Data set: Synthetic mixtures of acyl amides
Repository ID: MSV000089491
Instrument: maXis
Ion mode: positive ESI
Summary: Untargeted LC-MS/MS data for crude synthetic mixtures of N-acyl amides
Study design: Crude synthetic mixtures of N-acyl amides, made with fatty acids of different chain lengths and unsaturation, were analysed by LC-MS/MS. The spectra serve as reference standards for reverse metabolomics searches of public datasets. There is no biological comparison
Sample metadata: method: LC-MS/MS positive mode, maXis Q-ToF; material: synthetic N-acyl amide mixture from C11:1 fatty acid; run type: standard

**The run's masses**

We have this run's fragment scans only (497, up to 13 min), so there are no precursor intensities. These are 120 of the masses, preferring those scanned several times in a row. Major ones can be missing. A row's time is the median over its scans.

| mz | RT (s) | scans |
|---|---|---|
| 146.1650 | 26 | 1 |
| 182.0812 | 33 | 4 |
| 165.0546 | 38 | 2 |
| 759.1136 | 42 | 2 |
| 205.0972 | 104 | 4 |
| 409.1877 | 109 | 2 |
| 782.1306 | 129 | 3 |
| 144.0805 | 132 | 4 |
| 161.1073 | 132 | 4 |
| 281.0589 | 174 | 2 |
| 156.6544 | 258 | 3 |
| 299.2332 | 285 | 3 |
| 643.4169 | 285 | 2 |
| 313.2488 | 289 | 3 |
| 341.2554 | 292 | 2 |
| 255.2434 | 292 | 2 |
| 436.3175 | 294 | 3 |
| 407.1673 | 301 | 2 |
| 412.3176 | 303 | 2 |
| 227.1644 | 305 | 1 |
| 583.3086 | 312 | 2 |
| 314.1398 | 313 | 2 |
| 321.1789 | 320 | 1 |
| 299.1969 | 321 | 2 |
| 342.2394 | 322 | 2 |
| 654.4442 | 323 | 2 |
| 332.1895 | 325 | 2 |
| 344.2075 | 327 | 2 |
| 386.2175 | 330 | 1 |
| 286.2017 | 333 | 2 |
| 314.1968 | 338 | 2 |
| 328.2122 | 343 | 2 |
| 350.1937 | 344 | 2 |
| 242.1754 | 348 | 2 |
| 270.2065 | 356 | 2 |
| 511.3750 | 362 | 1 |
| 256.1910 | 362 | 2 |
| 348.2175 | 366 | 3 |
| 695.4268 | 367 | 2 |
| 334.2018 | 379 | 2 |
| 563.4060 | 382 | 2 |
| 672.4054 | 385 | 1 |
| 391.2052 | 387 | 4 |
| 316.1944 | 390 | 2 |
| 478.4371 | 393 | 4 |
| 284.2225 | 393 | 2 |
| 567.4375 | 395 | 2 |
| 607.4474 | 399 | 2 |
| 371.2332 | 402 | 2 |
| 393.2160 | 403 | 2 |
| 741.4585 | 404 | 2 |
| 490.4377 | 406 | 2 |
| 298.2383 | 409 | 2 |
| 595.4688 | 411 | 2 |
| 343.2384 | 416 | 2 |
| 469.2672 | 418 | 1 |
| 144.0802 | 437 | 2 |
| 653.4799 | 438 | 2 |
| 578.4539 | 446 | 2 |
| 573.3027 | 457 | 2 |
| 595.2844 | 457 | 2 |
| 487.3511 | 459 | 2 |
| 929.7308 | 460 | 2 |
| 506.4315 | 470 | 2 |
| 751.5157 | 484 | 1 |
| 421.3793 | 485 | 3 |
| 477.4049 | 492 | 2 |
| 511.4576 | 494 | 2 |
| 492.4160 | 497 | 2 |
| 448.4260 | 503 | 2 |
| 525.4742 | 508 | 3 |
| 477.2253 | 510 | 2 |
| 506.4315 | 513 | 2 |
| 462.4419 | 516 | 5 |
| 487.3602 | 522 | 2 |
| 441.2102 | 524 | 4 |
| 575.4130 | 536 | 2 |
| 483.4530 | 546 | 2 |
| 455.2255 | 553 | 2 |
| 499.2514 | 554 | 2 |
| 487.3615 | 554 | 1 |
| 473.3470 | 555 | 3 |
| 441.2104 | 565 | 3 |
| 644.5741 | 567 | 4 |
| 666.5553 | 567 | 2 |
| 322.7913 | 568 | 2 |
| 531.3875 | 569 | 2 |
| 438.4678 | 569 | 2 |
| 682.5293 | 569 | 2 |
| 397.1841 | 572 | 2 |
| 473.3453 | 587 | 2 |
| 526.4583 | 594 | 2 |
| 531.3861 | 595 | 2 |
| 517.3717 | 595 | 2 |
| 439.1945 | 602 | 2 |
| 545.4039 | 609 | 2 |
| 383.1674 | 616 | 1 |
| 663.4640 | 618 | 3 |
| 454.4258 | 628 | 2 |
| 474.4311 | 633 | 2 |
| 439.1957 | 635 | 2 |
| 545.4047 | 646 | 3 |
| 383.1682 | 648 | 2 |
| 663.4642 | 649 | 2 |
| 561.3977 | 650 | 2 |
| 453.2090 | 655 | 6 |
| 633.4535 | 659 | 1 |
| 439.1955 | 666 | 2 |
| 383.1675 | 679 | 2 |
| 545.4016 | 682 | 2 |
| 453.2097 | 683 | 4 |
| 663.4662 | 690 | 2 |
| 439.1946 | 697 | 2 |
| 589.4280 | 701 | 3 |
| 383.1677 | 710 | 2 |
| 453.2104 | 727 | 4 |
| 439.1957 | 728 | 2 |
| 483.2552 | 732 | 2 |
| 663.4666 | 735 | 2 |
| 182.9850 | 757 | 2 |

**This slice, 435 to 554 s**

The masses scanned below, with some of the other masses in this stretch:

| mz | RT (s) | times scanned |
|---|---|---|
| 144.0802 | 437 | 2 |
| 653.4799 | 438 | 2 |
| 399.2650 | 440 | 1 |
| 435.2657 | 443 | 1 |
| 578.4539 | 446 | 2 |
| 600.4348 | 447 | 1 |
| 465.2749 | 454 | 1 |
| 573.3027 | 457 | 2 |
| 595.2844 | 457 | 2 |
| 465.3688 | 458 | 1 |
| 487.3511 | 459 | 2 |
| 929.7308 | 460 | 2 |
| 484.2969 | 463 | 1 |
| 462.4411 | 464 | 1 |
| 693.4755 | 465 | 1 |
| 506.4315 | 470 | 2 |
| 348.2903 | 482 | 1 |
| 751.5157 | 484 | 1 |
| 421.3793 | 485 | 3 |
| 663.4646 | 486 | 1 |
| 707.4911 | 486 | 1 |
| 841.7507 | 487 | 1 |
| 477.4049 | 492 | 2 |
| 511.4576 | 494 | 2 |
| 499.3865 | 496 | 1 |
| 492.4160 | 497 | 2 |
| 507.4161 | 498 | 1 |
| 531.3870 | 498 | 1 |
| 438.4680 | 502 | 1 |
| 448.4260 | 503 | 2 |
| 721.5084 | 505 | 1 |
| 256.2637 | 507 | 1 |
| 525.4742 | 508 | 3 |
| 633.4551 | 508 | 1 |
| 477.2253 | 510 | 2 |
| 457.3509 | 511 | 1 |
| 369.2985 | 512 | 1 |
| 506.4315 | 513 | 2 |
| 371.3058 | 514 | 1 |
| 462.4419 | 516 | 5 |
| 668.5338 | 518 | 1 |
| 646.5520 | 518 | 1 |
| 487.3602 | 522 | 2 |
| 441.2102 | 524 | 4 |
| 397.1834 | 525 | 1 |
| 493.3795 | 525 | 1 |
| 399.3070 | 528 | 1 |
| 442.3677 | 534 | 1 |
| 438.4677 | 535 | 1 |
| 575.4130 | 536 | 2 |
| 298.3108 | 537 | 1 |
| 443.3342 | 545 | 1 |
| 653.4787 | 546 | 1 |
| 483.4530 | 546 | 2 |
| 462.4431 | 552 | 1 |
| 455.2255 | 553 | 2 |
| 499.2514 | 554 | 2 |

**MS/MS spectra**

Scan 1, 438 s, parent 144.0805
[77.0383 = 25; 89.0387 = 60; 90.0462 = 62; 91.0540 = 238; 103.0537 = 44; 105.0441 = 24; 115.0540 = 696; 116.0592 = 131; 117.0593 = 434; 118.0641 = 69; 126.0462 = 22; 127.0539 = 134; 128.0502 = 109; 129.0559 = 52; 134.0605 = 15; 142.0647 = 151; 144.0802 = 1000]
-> The ion is C10H10N+. Estimated probability 1.00. Class: Indoles and derivatives.
Peaks:
  89.0387 C7H5+ loss of C3H5N
  91.0540 C7H7+ loss of C3H3N
  103.0537 C8H7+ loss of C2H3N
  115.0540 C9H7+ loss of CH3N
  127.0539 C10H7+ loss of NH3
  128.0502 C9H6N+ loss of CH4
  144.0802 C10H10N+ precursor

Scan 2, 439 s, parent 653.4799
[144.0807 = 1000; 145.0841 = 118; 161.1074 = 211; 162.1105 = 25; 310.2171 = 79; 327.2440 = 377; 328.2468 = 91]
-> Low-mass fragments fit 161.1074 C10H13N2+, 144.0807 C10H10N+.

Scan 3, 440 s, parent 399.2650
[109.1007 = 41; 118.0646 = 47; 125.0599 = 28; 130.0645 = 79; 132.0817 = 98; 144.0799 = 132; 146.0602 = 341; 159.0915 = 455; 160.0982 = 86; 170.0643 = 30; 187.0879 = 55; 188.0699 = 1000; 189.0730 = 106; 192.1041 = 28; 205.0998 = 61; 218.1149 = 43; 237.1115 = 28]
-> Ion C24H35N2O3+, likely [M+H]+ of C24H34N2O3; structure open. Estimated probability 0.99. Class: Carboxylic acids and derivatives.
Peaks:
  109.1007 C8H13+
  118.0646 C8H8N+
  130.0645 C9H8N+
  144.0799 C10H10N+
  146.0602 C9H8NO+
  159.0915 C10H11N2+
  188.0699 C11H10NO2+
  205.0998 C16H13+

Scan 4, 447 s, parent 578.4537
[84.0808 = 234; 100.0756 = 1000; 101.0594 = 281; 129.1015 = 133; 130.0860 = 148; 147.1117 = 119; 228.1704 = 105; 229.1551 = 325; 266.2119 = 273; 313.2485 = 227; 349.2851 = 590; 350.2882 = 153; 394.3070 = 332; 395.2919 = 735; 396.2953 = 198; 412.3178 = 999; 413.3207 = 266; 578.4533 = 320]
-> Formula candidates: C33H60N3O5+ 0.61. Top candidate: [M+H]+ of C33H59N3O5. Under C33H60N3O5+: assigned product ions: 349.2851 C21H37N2O2+, 313.2485 C17H33N2O3+, 266.2119 C16H28NO2+, 229.1551 C11H21N2O3+, 228.1704 C11H22N3O2+, 147.1117 C6H15N2O2+, 130.0860 C6H12NO2+, 129.1015 C6H13N2O+, 101.0594 C5H9O2+, 100.0756 C5H10NO+, 84.0808 C5H10N+.

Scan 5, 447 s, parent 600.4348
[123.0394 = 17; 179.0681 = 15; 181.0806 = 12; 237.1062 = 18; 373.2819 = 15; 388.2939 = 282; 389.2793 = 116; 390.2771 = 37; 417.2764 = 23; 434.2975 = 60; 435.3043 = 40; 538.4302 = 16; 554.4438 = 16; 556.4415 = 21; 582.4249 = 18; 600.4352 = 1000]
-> Formula candidates: C33H59N3NaO5+ 0.08.

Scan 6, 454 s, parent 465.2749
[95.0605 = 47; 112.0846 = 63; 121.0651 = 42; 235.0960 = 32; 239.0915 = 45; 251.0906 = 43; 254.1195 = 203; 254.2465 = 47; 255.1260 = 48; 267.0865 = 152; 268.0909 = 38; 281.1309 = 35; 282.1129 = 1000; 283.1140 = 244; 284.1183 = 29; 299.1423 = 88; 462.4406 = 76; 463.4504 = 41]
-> Ion formula probably C28H37N2O4+. Estimated probability 0.76.
Peaks:
  95.0605 C5H7N2+
  121.0651 C8H9O+
  282.1129 C17H16NO3+

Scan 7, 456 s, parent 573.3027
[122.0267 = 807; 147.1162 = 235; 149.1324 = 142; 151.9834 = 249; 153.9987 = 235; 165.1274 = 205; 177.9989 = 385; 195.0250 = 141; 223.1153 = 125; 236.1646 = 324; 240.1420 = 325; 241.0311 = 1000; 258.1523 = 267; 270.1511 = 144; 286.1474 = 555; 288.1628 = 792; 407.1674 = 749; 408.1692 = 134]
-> Low-mass fragments fit 165.1274 C11H17O+, 149.1324 C11H17+, 147.1162 C11H15+.

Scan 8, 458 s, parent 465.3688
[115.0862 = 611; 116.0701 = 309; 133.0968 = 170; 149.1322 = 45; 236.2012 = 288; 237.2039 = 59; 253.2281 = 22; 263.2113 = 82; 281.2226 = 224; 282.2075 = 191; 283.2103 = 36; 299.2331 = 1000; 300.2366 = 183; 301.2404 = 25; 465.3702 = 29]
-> Ion formula probably C27H49N2O4+. Estimated probability 0.81. Class: Carboxylic acids and derivatives.
Peaks:
  115.0862 C5H11N2O+
  116.0701 C5H10NO2+
  133.0968 C5H13N2O2+
  149.1322 C11H17+
  236.2012 C15H26NO+
  263.2113 C16H27N2O+
  281.2226 C16H29N2O2+
  299.2331 C16H31N2O3+
  465.3702 C27H49N2O4+ precursor

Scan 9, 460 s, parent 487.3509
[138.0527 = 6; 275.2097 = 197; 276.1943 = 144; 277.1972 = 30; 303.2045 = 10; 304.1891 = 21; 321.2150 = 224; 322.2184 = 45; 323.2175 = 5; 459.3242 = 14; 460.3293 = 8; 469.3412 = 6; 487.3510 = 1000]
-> Ion C27H48N2NaO4+, likely [M+Na]+ of C27H48N2O4; structure open. Estimated probability 0.94. Class: Carboxylic acids and derivatives.
Chance of each structure for C27H48N2O4 [M+Na]+:
  C=CCCCCCCCCC(=O)NCCCC(NC(=O)CCCCCCCCC=C)C(=O)O (in silico): 0.17
  none of these: 0.83
Peaks:
  275.2097 C15H28N2NaO+
  276.1943 C17H26NO2+
  303.2045 C16H28N2NaO2+
  321.2150 C16H30N2NaO3+
  487.3510 C27H48N2NaO4+ precursor

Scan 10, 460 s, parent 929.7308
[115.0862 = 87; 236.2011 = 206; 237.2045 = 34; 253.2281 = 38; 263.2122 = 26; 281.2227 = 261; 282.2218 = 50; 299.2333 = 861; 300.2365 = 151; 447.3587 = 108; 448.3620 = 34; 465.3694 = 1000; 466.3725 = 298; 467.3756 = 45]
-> Appears at about the same time as scan 9, and together they fit one molecule, C27H48N2O4, as [M+Na]+ there and [2M+H]+ here. So this ion is probably C54H97N4O8+.
Peaks:
  115.0862 C5H11N2O+
  236.2011 C15H26NO+
  281.2227 C16H29N2O2+
  282.2218 C20H28N+
  299.2333 C16H31N2O3+
  447.3587 C27H47N2O3+
  465.3694 C27H49N2O4+

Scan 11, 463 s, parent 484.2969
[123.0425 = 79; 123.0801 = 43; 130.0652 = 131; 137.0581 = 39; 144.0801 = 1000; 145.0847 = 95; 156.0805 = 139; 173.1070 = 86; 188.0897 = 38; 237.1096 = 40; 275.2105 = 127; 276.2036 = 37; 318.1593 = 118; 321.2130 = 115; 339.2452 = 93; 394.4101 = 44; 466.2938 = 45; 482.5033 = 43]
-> Low-mass fragments fit 173.1070 C11H13N2+, 156.0805 C11H10N+, 144.0801 C10H10N+, 130.0652 C9H8N+.

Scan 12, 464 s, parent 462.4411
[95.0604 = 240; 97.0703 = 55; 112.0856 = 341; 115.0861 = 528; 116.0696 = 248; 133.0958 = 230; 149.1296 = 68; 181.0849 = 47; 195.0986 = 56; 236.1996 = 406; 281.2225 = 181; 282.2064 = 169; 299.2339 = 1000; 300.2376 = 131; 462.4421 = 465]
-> Low-mass fragments fit 116.0696 C5H10NO2+, 115.0861 C5H11N2O+, 95.0604 C5H7N2+.

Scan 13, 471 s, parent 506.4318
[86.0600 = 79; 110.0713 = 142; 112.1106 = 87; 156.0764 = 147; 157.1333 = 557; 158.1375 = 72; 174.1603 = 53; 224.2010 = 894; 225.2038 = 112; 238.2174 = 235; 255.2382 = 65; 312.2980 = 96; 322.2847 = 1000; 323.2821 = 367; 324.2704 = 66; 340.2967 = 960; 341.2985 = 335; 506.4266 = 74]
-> Ion C30H56N3O3+, likely [M+H]+ of C30H55N3O3; structure open. Estimated probability 0.73.
Chance of each structure for C30H55N3O3 [M+H]+:
  CC(=O)N(CCC(C)CCC=C(C)C)CCN(CCN(CCC(C)CCC=C(C)C)C(C)=O)C(C)=O: 0.28
  none of these: 0.72
Peaks:
  86.0600 C4H8NO+
  110.0713 C5H8N3+
  156.0764 C6H10N3O2+
  157.1333 C8H17N2O+
  174.1603 C8H20N3O+
  224.2010 C14H26NO+
  322.2847 C19H36N3O+
  506.4266 C30H56N3O3+ precursor

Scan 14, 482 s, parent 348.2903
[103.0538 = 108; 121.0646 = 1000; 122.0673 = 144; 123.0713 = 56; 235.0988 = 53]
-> Low-mass fragments fit 121.0646 C8H9O+, 103.0538 C8H7+. Formula candidates: C22H38NO2+ 0.50.

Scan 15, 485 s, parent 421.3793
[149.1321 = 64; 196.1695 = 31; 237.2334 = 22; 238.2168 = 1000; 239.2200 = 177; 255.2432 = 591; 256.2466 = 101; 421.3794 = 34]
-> Tentatively N-[4-(undec-10-enoylamino)butyl]undec-10-enamide, C=CCCCCCCCCC(=O)NCCCCNC(=O)CCCCCCCCC=C or a related isomer (C26H48N2O2, [M+H]+). Estimated probability 0.65.
Peaks:
  149.1321 C11H17+
  238.2168 C15H28NO+
  255.2432 C15H31N2O+
  421.3794 C26H49N2O2+ precursor

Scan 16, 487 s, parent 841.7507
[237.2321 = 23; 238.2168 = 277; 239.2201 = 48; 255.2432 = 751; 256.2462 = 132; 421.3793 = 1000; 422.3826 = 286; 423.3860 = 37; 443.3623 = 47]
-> Elutes with scan 15, and the two masses fit one molecule, C26H48N2O2, as [M+H]+ there and [2M+H]+ here. Tentatively N-[4-(undec-10-enoylamino)butyl]undec-10-enamide, C=CCCCCCCCCC(=O)NCCCCNC(=O)CCCCCCCCC=C or a related isomer (C26H48N2O2, [2M+H]+). Another ion of the same compound would help confirm this. Estimated probability 0.52.
Peaks:
  238.2168 C15H28NO+
  255.2432 C15H31N2O+
  421.3793 C26H49N2O2+
  443.3623 C28H47N2O2+

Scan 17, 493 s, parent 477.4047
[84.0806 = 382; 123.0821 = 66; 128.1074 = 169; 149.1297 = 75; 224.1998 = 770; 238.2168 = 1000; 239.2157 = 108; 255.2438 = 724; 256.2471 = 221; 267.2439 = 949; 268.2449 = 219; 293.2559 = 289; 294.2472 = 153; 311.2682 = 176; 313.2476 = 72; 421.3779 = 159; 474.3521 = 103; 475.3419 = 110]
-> Ion formula probably C29H53N2O3+. Estimated probability 0.53.
Peaks:
  84.0806 C5H10N+
  128.1074 C7H14NO+
  224.1998 C14H26NO+
  238.2168 C15H28NO+
  255.2438 C15H31N2O+
  311.2682 C18H35N2O2+
  313.2476 C17H33N2O3+
  421.3779 C26H49N2O2+ loss of C3H4O

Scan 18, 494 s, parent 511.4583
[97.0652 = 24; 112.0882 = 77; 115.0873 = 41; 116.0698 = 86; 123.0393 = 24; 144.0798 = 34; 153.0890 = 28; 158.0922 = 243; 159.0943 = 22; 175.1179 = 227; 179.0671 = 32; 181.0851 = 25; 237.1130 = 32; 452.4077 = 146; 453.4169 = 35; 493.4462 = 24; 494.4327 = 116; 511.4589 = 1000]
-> Ion C29H59N4O3+, likely [M+H]+ of C29H58N4O3; structure open. Estimated probability 0.97. Class: Carboxylic acids and derivatives.
Chance of each structure for C29H58N4O3 [M+H]+:
  Arg-C23:0, CCCCCCCCCCCCCCCCCCCCCCC(=O)NC(CCCNC(=N)N)C(=O)O (in silico): 0.11
  none of these: 0.89
Peaks:
  97.0652 C6H9O+
  115.0873 C5H11N2O+
  116.0698 C5H10NO2+
  144.0798 C10H10N+
  153.0890 C7H11N3O+•
  158.0922 C6H12N3O2+
  175.1179 C6H15N4O2+
  181.0851 C10H13O3+
  493.4462 C29H57N4O2+ loss of H2O
  494.4327 C29H56N3O3+ loss of NH3
  511.4589 C29H59N4O3+ precursor

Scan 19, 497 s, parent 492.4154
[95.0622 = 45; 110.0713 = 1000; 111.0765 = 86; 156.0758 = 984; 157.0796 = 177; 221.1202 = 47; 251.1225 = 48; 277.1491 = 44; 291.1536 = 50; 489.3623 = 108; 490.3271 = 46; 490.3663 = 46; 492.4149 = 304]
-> C29H53N3O3, [M+H]+, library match (level 2). SMILES CCCCCCCCCCCCCCCCCCCCCCC(=O)NC(Cc1ncc[nH]1)C(=O)O Branching and double-bond position are not determined by this spectrum.
Peaks:
  110.0713 C5H8N3+
  156.0758 C6H10N3O2+
  492.4149 C29H54N3O3+ precursor

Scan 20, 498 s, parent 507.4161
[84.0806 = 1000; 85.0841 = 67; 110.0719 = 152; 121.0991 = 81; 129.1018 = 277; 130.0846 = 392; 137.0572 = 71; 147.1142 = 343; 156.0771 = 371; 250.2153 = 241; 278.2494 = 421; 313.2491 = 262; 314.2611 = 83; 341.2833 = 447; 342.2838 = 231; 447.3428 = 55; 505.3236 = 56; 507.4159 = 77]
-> Ion formula probably C30H55N2O4+. Estimated probability 0.56.
Peaks:
  84.0806 C5H10N+
  129.1018 C6H13N2O+
  250.2153 C16H28NO+
  313.2491 C17H33N2O3+
  507.4159 C30H55N2O4+ precursor

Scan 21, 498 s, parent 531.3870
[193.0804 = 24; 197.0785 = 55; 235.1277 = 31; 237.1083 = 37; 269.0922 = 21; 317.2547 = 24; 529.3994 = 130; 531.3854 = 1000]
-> Ion formula probably C27H56NaO8+. Another ion of the same compound would help confirm this.

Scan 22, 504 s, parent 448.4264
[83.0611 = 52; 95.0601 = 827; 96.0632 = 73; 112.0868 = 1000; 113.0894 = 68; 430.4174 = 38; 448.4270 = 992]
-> Ion C28H54N3O+, likely [M+H]+ of C28H53N3O; structure open. Estimated probability 0.99. Class: Fatty Acyls.
Chance of each structure for C28H53N3O [M+H]+:
  histamine-C23:0, CCCCCCCCCCCCCCCCCCCCCCC(=O)NCCc1ncc[nH]1: 0.10
  none of these: 0.90
Peaks:
  83.0611 C4H7N2+
  95.0601 C5H7N2+
  112.0868 C5H10N3+
  448.4270 C28H54N3O+ precursor

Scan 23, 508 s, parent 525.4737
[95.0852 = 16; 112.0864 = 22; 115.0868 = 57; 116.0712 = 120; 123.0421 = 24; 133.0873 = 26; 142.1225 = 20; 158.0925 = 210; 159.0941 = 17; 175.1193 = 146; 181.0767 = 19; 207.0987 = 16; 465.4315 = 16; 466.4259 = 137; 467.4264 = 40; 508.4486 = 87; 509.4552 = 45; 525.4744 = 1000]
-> Ion C30H61N4O3+, likely [M+H]+ of C30H60N4O3; structure open. Estimated probability 0.97. Class: Carboxylic acids and derivatives.
Chance of each structure for C30H60N4O3 [M+H]+:
  CCCCCCCCCCCCCCCCCCCCCCCC(=O)NC(CCCNC(=N)N)C(=O)O (in silico): 0.11
  none of these: 0.89
Peaks:
  95.0852 C7H11+
  112.0864 C5H10N3+
  115.0868 C5H11N2O+
  116.0712 C5H10NO2+
  142.1225 C8H16NO+
  158.0925 C6H12N3O2+
  175.1193 C6H15N4O2+
  466.4259 C29H56NO3+ loss of CH5N3
  508.4486 C30H58N3O3+ loss of NH3
  525.4744 C30H61N4O3+ precursor

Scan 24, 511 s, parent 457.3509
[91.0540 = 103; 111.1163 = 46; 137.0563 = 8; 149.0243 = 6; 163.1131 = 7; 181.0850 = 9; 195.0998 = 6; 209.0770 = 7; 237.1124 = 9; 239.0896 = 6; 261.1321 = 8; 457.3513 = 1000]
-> Low-mass fragments fit 111.1163 C8H15+, 91.0540 C7H7+. Possible markers: 91.0540 (benzyl or tropylium). Formula candidates: C24H50NaO6+ 0.18.

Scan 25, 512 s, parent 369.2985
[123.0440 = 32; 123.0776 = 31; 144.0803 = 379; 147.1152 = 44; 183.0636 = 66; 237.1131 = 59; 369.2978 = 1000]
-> Low-mass fragments fit 144.0803 C10H10N+.

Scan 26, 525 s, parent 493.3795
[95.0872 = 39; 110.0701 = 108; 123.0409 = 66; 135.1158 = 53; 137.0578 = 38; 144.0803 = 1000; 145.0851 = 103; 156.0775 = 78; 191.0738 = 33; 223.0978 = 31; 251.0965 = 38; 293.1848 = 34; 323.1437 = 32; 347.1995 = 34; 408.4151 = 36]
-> Ion formula probably C32H49N2O2+. Estimated probability 0.76.
Chance of each structure:
  CCCCCc1oc(CCCCCCCCCCC(=O)NCCc2c[nH]c3ccccc23)c(C)c1C as [M+H]+ (in silico): 0.08
  CCC1(O)CCC2(C)C(=CCC3C2CCC2(C)C(CCCC(O)c4ccc(C#N)cc4)CCC32)C1 as [M+NH4]+: 0.03
  none of these: 0.89
Peaks:
  135.1158 C10H15+
  144.0803 C10H10N+

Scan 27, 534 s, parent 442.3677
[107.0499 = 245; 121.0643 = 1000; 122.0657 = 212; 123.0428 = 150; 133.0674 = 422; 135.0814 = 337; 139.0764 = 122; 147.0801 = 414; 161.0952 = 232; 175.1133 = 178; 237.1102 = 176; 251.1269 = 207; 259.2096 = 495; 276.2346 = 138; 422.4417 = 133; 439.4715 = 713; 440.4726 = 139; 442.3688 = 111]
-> Not annotated.

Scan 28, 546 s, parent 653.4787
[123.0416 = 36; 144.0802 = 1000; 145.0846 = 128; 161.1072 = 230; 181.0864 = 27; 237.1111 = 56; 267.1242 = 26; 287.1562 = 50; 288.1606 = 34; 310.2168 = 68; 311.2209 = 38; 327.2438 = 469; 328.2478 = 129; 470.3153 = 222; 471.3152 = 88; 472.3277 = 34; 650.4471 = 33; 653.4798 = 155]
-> Low-mass fragments fit 161.1072 C10H13N2+, 144.0802 C10H10N+.

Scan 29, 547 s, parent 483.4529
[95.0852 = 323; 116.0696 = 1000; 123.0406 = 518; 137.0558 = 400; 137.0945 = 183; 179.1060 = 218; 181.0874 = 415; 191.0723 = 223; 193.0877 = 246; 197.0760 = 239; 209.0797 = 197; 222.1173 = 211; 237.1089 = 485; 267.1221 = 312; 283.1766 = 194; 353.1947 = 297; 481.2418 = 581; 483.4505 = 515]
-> The ion is C29H59N2O3+. This scan alone may not settle the call.

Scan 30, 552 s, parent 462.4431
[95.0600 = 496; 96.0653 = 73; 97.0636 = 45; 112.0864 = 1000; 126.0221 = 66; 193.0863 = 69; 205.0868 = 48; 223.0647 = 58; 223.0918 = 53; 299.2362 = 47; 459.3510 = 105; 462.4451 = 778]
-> Low-mass fragments fit 112.0864 C5H10N3+, 95.0600 C5H7N2+. Formula candidates: C29H56N3O+ 0.11.

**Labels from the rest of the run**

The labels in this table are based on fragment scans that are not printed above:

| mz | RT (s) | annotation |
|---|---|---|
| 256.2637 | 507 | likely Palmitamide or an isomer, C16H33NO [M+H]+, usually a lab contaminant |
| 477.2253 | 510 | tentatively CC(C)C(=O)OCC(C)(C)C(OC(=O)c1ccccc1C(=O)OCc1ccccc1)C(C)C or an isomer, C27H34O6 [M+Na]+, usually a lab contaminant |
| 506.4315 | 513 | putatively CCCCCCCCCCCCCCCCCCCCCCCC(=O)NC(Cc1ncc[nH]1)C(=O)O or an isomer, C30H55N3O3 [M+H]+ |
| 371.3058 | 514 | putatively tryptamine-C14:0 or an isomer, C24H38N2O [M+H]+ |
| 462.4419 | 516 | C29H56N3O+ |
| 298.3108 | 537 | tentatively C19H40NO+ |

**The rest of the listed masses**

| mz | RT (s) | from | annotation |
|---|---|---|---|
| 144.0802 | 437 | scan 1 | C10H10N+ |
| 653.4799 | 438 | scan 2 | unknown |
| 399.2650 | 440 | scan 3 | probably C24H34N2O3 [M+H]+ |
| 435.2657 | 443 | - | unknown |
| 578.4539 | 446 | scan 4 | unknown |
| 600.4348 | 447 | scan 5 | unknown |
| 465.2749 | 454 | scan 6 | tentatively C28H37N2O4+ |
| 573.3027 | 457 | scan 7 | unknown |
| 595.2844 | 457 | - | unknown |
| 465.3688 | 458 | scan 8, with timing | probably [M+H]+ of the molecule that gives 487.3511 (C27H48N2O4) |
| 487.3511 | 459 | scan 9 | probably C27H48N2O4 [M+Na]+ |
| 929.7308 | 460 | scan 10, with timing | probably [2M+H]+ of the molecule that gives 487.3511 (C27H48N2O4) |
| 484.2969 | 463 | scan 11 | unknown |
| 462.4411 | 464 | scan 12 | unknown |
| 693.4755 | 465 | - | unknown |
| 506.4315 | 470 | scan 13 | probably C30H55N3O3 [M+H]+ |
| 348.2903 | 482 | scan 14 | unknown |
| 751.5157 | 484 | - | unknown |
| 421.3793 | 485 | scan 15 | tentatively N-[4-(undec-10-enoylamino)butyl]undec-10-enamide or an isomer, C26H48N2O2 [M+H]+ |
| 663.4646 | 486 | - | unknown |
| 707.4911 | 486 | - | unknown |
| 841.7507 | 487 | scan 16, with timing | probably [2M+H]+ of the molecule that gives 421.3793 (C26H48N2O2) |
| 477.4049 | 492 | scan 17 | tentatively C29H53N2O3+ |
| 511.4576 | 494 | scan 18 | probably C29H58N4O3 [M+H]+ |
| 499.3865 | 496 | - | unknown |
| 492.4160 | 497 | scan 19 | putatively CCCCCCCCCCCCCCCCCCCCCCC(=O)NC(Cc1ncc[nH]1)C(=O)O or an isomer, C29H53N3O3 [M+H]+ |
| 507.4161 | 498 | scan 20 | tentatively C30H55N2O4+ |
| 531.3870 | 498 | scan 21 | tentatively C27H56NaO8+, in a PEG-type series, so probably a contaminant |
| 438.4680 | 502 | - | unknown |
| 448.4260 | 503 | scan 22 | probably C28H53N3O [M+H]+ |
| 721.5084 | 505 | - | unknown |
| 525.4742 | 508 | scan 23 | probably C30H60N4O3 [M+H]+ |
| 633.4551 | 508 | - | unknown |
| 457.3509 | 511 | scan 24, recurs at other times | unknown (perhaps background, or a peak's tail) |
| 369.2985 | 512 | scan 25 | unknown |
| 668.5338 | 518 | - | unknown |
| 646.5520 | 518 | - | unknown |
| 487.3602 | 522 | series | likely a PEG-type polymer or detergent, in a series 44.026 Da apart in neutral mass |
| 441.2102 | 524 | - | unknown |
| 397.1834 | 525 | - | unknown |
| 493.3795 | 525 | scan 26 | tentatively C32H49N2O2+ |
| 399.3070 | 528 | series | likely a PEG-type polymer or detergent, in a series 44.026 Da apart in neutral mass |
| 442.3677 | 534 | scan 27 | unknown |
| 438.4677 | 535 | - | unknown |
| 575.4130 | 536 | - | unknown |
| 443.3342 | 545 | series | likely a PEG-type polymer or detergent, in a series 44.026 Da apart in neutral mass |
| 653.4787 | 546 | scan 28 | unknown |
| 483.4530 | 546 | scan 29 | probably C29H59N2O3+ |
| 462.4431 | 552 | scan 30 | unknown |
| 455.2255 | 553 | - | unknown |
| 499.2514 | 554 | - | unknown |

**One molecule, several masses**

- At 459 s, 3 masses probably come from one molecule, C27H48N2O4: 487.3511 [M+Na]+, 465.3688 [M+H]+ and 929.7308 [2M+H]+.
- At 485 s, 2 masses probably come from one molecule, tentatively N-[4-(undec-10-enoylamino)butyl]undec-10-enamide or an isomer (C26H48N2O2): 421.3793 [M+H]+ and 841.7507 [2M+H]+.